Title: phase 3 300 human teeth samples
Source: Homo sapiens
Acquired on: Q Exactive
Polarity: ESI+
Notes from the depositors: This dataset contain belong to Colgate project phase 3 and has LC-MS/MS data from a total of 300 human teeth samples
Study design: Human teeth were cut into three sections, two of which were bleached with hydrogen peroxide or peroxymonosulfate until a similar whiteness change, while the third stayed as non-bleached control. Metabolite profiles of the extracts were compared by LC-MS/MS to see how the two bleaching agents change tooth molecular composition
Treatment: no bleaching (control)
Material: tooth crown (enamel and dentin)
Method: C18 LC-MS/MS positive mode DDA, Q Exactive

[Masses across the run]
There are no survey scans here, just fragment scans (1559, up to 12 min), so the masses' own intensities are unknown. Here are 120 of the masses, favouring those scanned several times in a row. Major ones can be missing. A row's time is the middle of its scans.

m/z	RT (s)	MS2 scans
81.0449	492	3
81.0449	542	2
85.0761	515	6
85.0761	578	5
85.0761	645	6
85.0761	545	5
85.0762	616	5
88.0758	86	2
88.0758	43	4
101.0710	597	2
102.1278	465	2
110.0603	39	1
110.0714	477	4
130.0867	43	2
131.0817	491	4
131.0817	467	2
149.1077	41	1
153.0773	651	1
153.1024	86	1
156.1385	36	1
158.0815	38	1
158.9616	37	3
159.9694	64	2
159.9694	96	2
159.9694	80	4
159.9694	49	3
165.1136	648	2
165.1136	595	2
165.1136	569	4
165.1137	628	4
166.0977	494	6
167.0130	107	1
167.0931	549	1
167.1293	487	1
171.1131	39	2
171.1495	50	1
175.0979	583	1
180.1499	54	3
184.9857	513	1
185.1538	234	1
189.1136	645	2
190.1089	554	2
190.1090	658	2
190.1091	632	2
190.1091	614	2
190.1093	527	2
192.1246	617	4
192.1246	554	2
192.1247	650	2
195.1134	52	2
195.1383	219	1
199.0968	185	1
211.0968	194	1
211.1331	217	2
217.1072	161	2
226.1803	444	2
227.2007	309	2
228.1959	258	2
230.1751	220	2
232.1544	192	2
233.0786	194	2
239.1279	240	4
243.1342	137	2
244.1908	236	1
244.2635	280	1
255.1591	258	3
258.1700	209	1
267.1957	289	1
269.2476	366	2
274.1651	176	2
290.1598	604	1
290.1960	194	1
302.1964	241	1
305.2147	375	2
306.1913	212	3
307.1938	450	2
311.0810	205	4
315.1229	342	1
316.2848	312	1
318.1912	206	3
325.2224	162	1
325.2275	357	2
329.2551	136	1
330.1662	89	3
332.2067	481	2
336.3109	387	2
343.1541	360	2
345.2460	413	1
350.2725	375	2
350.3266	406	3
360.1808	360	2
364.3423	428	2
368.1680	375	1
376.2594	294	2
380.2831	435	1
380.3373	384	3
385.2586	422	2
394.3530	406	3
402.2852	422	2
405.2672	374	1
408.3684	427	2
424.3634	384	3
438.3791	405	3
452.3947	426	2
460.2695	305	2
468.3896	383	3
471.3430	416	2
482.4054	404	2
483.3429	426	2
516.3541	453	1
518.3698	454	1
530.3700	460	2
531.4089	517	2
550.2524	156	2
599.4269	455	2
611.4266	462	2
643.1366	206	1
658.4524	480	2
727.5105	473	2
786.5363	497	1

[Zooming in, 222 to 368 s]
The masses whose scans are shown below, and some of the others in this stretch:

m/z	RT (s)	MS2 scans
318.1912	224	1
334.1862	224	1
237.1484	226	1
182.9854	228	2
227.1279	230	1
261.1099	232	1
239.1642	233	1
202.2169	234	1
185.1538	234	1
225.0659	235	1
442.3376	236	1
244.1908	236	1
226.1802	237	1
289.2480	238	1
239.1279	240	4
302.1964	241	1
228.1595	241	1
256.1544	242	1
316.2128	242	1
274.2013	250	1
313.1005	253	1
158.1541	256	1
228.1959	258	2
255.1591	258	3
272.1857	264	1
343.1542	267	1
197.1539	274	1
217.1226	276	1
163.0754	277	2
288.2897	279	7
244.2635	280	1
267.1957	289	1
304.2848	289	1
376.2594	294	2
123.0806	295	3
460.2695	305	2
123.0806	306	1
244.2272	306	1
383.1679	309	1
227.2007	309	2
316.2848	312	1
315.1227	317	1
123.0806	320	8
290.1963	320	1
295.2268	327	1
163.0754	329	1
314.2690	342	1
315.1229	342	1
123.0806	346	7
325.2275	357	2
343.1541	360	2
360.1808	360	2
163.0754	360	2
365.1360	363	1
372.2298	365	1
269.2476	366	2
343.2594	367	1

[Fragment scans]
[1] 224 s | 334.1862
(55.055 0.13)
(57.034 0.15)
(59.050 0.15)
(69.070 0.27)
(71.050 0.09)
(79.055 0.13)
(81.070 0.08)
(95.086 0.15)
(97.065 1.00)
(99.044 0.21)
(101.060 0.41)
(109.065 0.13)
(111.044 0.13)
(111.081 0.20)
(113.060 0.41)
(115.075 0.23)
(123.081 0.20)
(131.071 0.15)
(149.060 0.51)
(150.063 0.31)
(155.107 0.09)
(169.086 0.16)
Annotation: C15H28NO7+; most likely C15H24O7 as [M+NH4]+. No structure assigned.
Ranked candidates for C15H24O7 [M+NH4]+: CC1(C)OCC(C2OC(C)(C)OC2C2OC(C)(C)OC2=O)O1 11%; something else 89%
Fragment ions: 169.086 = C9H13O3+; 155.107 = C9H15O2+; 149.060 = C9H9O2+; 131.071 = C6H11O3+; 123.081 = C8H11O+; 115.075 = C6H11O2+; 113.060 = C6H9O2+; 111.081 = C7H11O+; 111.044 = C6H7O2+; 109.065 = C7H9O+; 101.060 = C5H9O2+; 99.044 = C5H7O2+; 97.065 = C6H9O+; 95.086 = C7H11+; 81.070 = C6H9+; 79.055 = C6H7+; 71.050 = C4H7O+; 69.070 = C5H9+; 59.050 = C3H7O+; 57.034 = C3H5O+; 55.055 = C4H7+

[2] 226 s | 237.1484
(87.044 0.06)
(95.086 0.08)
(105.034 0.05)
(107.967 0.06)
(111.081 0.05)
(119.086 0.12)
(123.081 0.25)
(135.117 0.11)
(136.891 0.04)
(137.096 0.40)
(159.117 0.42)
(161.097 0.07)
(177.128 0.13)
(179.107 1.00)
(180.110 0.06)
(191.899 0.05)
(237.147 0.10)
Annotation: C14H21O3+; most likely C14H20O3 as [M+H]+. No structure assigned.
Ranked candidates for C14H20O3 [M+H]+: CC(=O)C=C(C)C12OOC(C=C1C)CC2(C)C 47%; CC(=O)C=C(C)C12OC1(C)C1OC1CC2(C)C 12%; 4-[5-(4-oxopentan-2-yl)furan-2-yl]pentan-2-one, CC(=O)CC(C)c1ccc(C(C)CC(C)=O)o1 10%; something else 31%
Fragment ions: 237.147 = C14H21O3+ precursor; 179.107 = C11H15O2+ (loss of C3H6O); 177.128 = C12H17O+ (loss of C2H4O2); 161.097 = C11H13O+ (loss of C3H8O2); 159.117 = C12H15+ (loss of C2H6O3); 137.096 = C9H13O+; 135.117 = C10H15+; 123.081 = C8H11O+; 119.086 = C9H11+; 111.081 = C7H11O+; 105.034 = C7H5O+; 95.086 = C7H11+; 87.044 = C4H7O2+

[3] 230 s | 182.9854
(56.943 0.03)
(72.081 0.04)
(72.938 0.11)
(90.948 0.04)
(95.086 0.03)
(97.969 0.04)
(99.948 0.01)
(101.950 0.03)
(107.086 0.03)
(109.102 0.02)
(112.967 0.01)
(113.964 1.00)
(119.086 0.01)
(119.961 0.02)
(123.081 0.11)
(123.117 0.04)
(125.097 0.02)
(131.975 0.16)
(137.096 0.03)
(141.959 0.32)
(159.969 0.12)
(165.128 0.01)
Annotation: Likely inorganic or metal-containing ion.

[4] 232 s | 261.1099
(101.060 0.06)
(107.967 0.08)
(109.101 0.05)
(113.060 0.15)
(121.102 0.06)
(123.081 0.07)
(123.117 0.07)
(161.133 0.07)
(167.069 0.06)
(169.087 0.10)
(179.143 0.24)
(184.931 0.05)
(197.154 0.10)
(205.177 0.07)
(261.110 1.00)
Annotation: C13H18NaO4+; most likely C13H18O4 as [M+Na]+. No structure assigned. A better scan would help confirm this.
Fragment ions: 261.110 = C13H18NaO4+ precursor; 169.087 = C9H13O3+ (loss of C4H5NaO); 167.069 = C7H12NaO3+ (loss of C6H6O); 123.117 = C9H15+; 123.081 = C8H11O+; 121.102 = C9H13+; 113.060 = C6H9O2+; 109.101 = C8H13+; 101.060 = C5H9O2+

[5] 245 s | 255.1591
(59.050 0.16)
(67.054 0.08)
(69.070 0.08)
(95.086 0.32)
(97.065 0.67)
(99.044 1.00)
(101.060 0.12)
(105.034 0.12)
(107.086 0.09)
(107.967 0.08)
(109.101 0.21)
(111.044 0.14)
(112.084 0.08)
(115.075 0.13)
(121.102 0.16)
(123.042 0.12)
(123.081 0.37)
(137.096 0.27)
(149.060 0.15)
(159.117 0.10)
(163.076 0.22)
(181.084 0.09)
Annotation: C14H23O4+; most likely C14H22O4 as [M+H]+. No structure assigned.
Fragment ions: 159.117 = C12H15+; 137.096 = C9H13O+; 123.081 = C8H11O+; 121.102 = C9H13+; 115.075 = C6H11O2+; 111.044 = C6H7O2+; 109.101 = C8H13+; 107.086 = C8H11+; 105.034 = C7H5O+; 101.060 = C5H9O2+; 99.044 = C5H7O2+; 97.065 = C6H9O+; 95.086 = C7H11+; 69.070 = C5H9+; 67.054 = C5H7+; 59.050 = C3H7O+

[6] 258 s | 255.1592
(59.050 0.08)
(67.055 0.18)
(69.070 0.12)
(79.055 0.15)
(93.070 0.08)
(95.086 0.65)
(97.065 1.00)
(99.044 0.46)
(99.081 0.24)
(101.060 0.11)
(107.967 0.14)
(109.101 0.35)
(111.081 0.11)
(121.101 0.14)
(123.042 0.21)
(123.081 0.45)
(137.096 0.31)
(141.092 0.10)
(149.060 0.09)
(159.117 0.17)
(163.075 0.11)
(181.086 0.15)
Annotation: C14H23O4+; most likely C14H22O4 as [M+H]+. No structure assigned.
Fragment ions: 181.086 = C10H13O3+ (loss of C4H10O); 159.117 = C12H15+; 141.092 = C8H13O2+; 137.096 = C9H13O+; 123.081 = C8H11O+; 121.101 = C9H13+; 111.081 = C7H11O+; 109.101 = C8H13+; 101.060 = C5H9O2+; 99.081 = C6H11O+; 99.044 = C5H7O2+; 97.065 = C6H9O+; 95.086 = C7H11+; 93.070 = C7H9+; 79.055 = C6H7+; 69.070 = C5H9+; 67.055 = C5H7+; 59.050 = C3H7O+

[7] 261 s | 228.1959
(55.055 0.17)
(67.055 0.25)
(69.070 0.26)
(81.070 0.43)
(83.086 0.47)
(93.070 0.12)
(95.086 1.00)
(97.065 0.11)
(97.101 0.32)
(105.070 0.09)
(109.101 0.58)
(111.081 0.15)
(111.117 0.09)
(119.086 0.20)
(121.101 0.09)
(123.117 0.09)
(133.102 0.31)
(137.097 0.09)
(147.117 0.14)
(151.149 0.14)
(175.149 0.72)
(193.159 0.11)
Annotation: The ion is C13H26NO2+. Class: Fatty Acyls.
Fragment ions: 193.159 = C13H21O+ (loss of H2O + NH3); 175.149 = C13H19+ (loss of 2 H2O + NH3); 151.149 = C11H19+ (loss of C2H7NO2); 147.117 = C11H15+; 133.102 = C10H13+; 123.117 = C9H15+; 121.101 = C9H13+; 119.086 = C9H11+; 111.117 = C8H15+; 111.081 = C7H11O+; 109.101 = C8H13+; 105.070 = C8H9+; 97.101 = C7H13+; 97.065 = C6H9O+; 95.086 = C7H11+; 93.070 = C7H9+; 83.086 = C6H11+; 81.070 = C6H9+; 69.070 = C5H9+; 67.055 = C5H7+; 55.055 = C4H7+

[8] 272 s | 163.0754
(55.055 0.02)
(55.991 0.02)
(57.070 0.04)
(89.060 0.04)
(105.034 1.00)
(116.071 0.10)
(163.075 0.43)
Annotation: The ion is C10H11O2+.
Ranked candidates for C10H10O2 [M+H]+: Benzoylacetone, CC(=O)CC(=O)c1ccccc1 48%; Allyl benzoate, C=CCOC(=O)c1ccccc1 10%; something else 42%
Fragment ions: 163.075 = C10H11O2+ precursor; 105.034 = C7H5O+ (loss of C3H6O)

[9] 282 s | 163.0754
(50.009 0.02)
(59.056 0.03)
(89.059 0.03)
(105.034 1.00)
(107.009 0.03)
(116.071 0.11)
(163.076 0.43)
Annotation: The ion is C10H11O2+.
Ranked candidates for C10H10O2 [M+H]+: Benzoylacetone, CC(=O)CC(=O)c1ccccc1 48%; Allyl benzoate, C=CCOC(=O)c1ccccc1 10%; something else 42%
Fragment ions: 163.076 = C10H11O2+ precursor; 105.034 = C7H5O+ (loss of C3H6O)

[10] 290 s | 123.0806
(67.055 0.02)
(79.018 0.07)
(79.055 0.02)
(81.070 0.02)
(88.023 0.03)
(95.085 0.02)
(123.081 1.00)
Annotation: The ion is C8H11O+. May be an in-source fragment.
Fragment ions: 123.081 = C8H11O+ precursor; 95.085 = C7H11+ (loss of CO); 81.070 = C6H9+ (loss of C2H2O); 79.055 = C6H7+ (loss of C2H4O); 79.018 = C5H3O+ (loss of C3H8); 67.055 = C5H7+ (loss of C3H4O)

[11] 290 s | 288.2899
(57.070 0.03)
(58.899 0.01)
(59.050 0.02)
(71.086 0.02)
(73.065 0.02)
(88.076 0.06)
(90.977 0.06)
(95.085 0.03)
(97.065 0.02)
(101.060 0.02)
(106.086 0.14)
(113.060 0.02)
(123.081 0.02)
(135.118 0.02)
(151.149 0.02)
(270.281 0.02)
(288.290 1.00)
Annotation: The ion is C17H38NO2+. Class: Fatty Acyls.
Fragment ions: 288.290 = C17H38NO2+ precursor; 151.149 = C11H19+; 135.118 = C10H15+; 101.060 = C5H9O2+; 97.065 = C6H9O+; 95.085 = C7H11+; 73.065 = C4H9O+; 71.086 = C5H11+; 59.050 = C3H7O+; 57.070 = C4H9+

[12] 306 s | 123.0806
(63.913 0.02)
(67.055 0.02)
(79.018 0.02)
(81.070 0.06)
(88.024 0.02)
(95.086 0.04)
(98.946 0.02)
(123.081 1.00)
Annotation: C8H11O+; most likely C8H10O as [M+H]+. No structure assigned.
Ranked candidates for C8H10O [M+H]+: 4-Ethylphenol, CCc1ccc(O)cc1 9%; 2-Phenylethanol, OCCc1ccccc1 4%; 2-Ethylphenol, CCc1ccccc1O 3%; 2-Methylbenzyl alcohol, Cc1ccccc1CO 3%; something else 81%
Fragment ions: 123.081 = C8H11O+ precursor; 95.086 = C7H11+ (loss of CO); 81.070 = C6H9+ (loss of C2H2O); 79.018 = C5H3O+ (loss of C3H8); 67.055 = C5H7+ (loss of C3H4O)

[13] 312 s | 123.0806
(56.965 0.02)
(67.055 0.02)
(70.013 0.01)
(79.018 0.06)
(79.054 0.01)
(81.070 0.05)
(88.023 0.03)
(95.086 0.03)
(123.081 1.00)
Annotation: C8H11O+; most likely C8H10O as [M+H]+. No structure assigned.
Fragment ions: 123.081 = C8H11O+ precursor; 95.086 = C7H11+ (loss of CO); 81.070 = C6H9+ (loss of C2H2O); 79.054 = C6H7+ (loss of C2H4O); 79.018 = C5H3O+ (loss of C3H8); 67.055 = C5H7+ (loss of C3H4O)

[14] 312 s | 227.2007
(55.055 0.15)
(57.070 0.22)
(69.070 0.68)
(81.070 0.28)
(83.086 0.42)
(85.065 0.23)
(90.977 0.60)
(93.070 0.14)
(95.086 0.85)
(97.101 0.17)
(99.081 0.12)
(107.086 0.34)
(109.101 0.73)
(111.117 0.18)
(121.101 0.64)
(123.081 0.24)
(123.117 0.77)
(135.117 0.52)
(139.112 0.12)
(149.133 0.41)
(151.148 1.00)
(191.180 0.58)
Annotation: C14H27O2+; most likely C14H26O2 as [M+H]+. No structure assigned.
Fragment ions: 191.180 = C14H23+ (loss of 2 H2O); 151.148 = C11H19+ (loss of C3H8O2); 149.133 = C11H17+; 139.112 = C9H15O+ (loss of C5H12O); 123.117 = C9H15+; 123.081 = C8H11O+; 121.101 = C9H13+; 111.117 = C8H15+; 109.101 = C8H13+; 107.086 = C8H11+; 99.081 = C6H11O+; 97.101 = C7H13+; 95.086 = C7H11+; 93.070 = C7H9+; 85.065 = C5H9O+; 83.086 = C6H11+; 81.070 = C6H9+; 69.070 = C5H9+; 57.070 = C4H9+; 55.055 = C4H7+

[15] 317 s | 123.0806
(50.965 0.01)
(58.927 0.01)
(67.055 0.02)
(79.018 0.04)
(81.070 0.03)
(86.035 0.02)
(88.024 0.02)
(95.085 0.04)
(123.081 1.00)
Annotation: The ion is C8H11O+. May be an in-source fragment.
Fragment ions: 123.081 = C8H11O+ precursor; 95.085 = C7H11+ (loss of CO); 81.070 = C6H9+ (loss of C2H2O); 79.018 = C5H3O+ (loss of C3H8); 67.055 = C5H7+ (loss of C3H4O)

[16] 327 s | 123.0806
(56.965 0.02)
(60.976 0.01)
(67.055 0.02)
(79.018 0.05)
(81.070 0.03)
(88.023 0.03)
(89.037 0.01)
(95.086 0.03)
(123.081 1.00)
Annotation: C8H11O+; most likely C8H10O as [M+H]+. No structure assigned.
Fragment ions: 123.081 = C8H11O+ precursor; 95.086 = C7H11+ (loss of CO); 81.070 = C6H9+ (loss of C2H2O); 79.018 = C5H3O+ (loss of C3H8); 67.055 = C5H7+ (loss of C3H4O)

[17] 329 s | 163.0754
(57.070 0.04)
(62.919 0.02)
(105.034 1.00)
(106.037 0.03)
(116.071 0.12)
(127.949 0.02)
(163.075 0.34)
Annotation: The ion is C10H11O2+.
Ranked candidates for C10H10O2 [M+H]+: Benzoylacetone, CC(=O)CC(=O)c1ccccc1 48%; Allyl benzoate, C=CCOC(=O)c1ccccc1 10%; something else 42%
Fragment ions: 163.075 = C10H11O2+ precursor; 105.034 = C7H5O+ (loss of C3H6O)

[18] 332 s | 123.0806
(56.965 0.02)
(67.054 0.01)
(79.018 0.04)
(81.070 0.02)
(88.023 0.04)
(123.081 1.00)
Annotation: C8H11O+; most likely C8H10O as [M+H]+. No structure assigned.
Ranked candidates for C8H10O [M+H]+: 2-Phenylethanol, OCCc1ccccc1 5%; Benzyl methyl ether, COCc1ccccc1 4%; 4-Methylbenzyl alcohol, Cc1ccc(CO)cc1 4%; CCC1=C(C)C=CC1=O (in silico) 3%; something else 84%
Fragment ions: 123.081 = C8H11O+ precursor; 81.070 = C6H9+ (loss of C2H2O); 79.018 = C5H3O+ (loss of C3H8); 67.054 = C5H7+ (loss of C3H4O)

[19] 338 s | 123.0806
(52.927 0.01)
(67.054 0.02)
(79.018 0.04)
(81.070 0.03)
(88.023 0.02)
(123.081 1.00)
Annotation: C8H11O+; most likely C8H10O as [M+H]+. No structure assigned.
Ranked candidates for C8H10O [M+H]+: 4-Methylbenzyl alcohol, Cc1ccc(CO)cc1 26%; something else 74%
Fragment ions: 123.081 = C8H11O+ precursor; 81.070 = C6H9+ (loss of C2H2O); 79.018 = C5H3O+ (loss of C3H8); 67.054 = C5H7+ (loss of C3H4O)

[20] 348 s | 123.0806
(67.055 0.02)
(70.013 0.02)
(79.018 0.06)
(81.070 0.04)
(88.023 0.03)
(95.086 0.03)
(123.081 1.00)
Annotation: C8H11O+; most likely C8H10O as [M+H]+. No structure assigned.
Fragment ions: 123.081 = C8H11O+ precursor; 95.086 = C7H11+ (loss of CO); 81.070 = C6H9+ (loss of C2H2O); 79.018 = C5H3O+ (loss of C3H8); 67.055 = C5H7+ (loss of C3H4O)

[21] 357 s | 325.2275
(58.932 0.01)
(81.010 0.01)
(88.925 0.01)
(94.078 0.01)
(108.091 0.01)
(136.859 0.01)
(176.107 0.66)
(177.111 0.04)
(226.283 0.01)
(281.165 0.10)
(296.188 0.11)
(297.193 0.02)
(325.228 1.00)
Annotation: The ion is C21H29N2O+. Class: Benzene and substituted derivatives.
Fragment ions: 325.228 = C21H29N2O+ precursor; 296.188 = C19H24N2O+•; 281.165 = C18H21N2O+ (loss of C3H8); 176.107 = C11H14NO+

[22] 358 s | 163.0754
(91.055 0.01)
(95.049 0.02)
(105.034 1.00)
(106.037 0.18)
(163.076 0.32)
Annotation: The ion is C10H11O2+. May be an in-source fragment.
Fragment ions: 163.076 = C10H11O2+ precursor; 105.034 = C7H5O+ (loss of C3H6O)

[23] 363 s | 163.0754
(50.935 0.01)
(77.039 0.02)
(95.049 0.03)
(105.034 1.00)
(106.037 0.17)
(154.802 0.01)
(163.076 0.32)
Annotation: The ion is C10H11O2+. May be an in-source fragment.
Fragment ions: 163.076 = C10H11O2+ precursor; 105.034 = C7H5O+ (loss of C3H6O)

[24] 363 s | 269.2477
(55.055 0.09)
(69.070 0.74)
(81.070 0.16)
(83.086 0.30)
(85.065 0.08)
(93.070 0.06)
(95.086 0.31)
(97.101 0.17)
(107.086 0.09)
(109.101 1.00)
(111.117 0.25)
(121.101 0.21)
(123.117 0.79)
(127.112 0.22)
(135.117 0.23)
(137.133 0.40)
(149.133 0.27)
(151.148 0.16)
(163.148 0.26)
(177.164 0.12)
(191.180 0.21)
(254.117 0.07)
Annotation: C17H33O2+; most likely C17H32O2 as [M+H]+. No structure assigned.
Ranked candidates for C17H32O2 [M+H]+: CC(O)CC1C(C)(O)CCC2C(C)(C)CCCC21C 16%; something else 84%
Fragment ions: 191.180 = C14H23+; 151.148 = C11H19+; 137.133 = C10H17+; 135.117 = C10H15+; 127.112 = C8H15O+; 123.117 = C9H15+; 121.101 = C9H13+; 111.117 = C8H15+; 109.101 = C8H13+; 107.086 = C8H11+; 97.101 = C7H13+; 95.086 = C7H11+; 93.070 = C7H9+; 85.065 = C5H9O+; 83.086 = C6H11+; 81.070 = C6H9+; 69.070 = C5H9+; 55.055 = C4H7+

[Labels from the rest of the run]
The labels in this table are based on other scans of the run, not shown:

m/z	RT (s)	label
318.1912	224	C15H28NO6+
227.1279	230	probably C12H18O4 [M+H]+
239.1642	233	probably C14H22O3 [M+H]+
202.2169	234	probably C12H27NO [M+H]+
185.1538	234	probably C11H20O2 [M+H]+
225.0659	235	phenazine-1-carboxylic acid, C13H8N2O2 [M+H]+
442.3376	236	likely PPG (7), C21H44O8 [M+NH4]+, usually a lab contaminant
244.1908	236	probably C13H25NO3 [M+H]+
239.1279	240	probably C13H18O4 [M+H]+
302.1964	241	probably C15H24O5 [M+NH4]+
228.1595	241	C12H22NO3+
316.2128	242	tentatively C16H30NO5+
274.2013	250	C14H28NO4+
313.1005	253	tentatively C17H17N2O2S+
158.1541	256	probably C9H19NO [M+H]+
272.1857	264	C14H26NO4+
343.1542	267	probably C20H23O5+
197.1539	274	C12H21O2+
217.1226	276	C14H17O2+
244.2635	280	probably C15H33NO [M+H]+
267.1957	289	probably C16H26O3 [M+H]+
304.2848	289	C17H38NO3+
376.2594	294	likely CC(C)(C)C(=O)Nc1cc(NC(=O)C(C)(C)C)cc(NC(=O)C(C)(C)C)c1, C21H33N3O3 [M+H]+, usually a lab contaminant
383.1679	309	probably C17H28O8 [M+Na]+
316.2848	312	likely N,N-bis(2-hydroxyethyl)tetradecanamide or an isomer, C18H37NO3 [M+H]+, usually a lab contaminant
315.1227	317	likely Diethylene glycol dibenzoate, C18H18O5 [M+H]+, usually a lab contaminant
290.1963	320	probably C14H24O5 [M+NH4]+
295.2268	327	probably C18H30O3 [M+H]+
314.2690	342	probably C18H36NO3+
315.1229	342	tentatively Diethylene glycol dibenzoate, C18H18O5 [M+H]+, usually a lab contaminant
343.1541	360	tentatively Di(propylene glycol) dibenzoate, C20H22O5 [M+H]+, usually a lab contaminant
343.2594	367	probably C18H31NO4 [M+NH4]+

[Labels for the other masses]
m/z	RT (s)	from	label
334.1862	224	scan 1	probably C15H24O7 [M+NH4]+
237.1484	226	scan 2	probably C14H20O3 [M+H]+
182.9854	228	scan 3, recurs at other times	probably an inorganic or metal-containing ion (perhaps background, or a peak's tail)
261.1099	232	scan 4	probably C13H18O4 [M+Na]+
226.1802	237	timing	probably [M+H-H2O]+ of the molecule that gives 244.1908 (C13H25NO3)
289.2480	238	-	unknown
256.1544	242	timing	probably [M+NH4]+ of the molecule that gives 239.1279 (C13H18O4)
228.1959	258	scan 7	C13H26NO2+
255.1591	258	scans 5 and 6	probably C14H22O4 [M+H]+
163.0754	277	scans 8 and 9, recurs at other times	C10H11O2+ (perhaps background, or a peak's tail)
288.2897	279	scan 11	C17H38NO2+
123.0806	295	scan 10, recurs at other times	C8H11O+ (perhaps background, or a peak's tail)
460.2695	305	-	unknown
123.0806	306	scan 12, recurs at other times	probably C8H10O [M+H]+ (perhaps background, or a peak's tail)
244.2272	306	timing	probably [M+NH4]+ of the molecule that gives 227.2007 (C14H26O2)
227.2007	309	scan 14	probably C14H26O2 [M+H]+
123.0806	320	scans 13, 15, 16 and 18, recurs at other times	probably C8H10O [M+H]+ (perhaps background, or a peak's tail)
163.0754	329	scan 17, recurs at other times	C10H11O2+ (perhaps background, or a peak's tail)
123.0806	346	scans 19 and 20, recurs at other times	probably C8H10O [M+H]+ (perhaps background, or a peak's tail)
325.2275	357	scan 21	C21H29N2O+
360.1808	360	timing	probably [M+NH4]+ of the molecule that gives 343.1541 (tentatively Di(propylene glycol) dibenzoate), usually a lab contaminant
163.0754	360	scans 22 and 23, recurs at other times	C10H11O2+ (perhaps background, or a peak's tail)
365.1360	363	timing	probably [M+Na]+ of the molecule that gives 343.1541 (tentatively Di(propylene glycol) dibenzoate), usually a lab contaminant
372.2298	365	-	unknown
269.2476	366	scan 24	probably C17H32O2 [M+H]+

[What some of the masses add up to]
- At 236 s, 2 masses probably come from one molecule, C13H25NO3: 244.1908 [M+H]+ and 226.1802 [M+H-H2O]+.
- At 240 s, 2 masses probably come from one molecule, C13H18O4: 239.1279 [M+H]+ and 256.1544 [M+NH4]+.
- At 309 s, 2 masses probably come from one molecule, C14H26O2: 227.2007 [M+H]+ and 244.2272 [M+NH4]+.
- At 360 s, 3 masses probably come from one molecule, tentatively Di(propylene glycol) dibenzoate (C20H22O5), usually a lab contaminant: 343.1541 [M+H]+, 365.1360 [M+Na]+ and 360.1808 [M+NH4]+.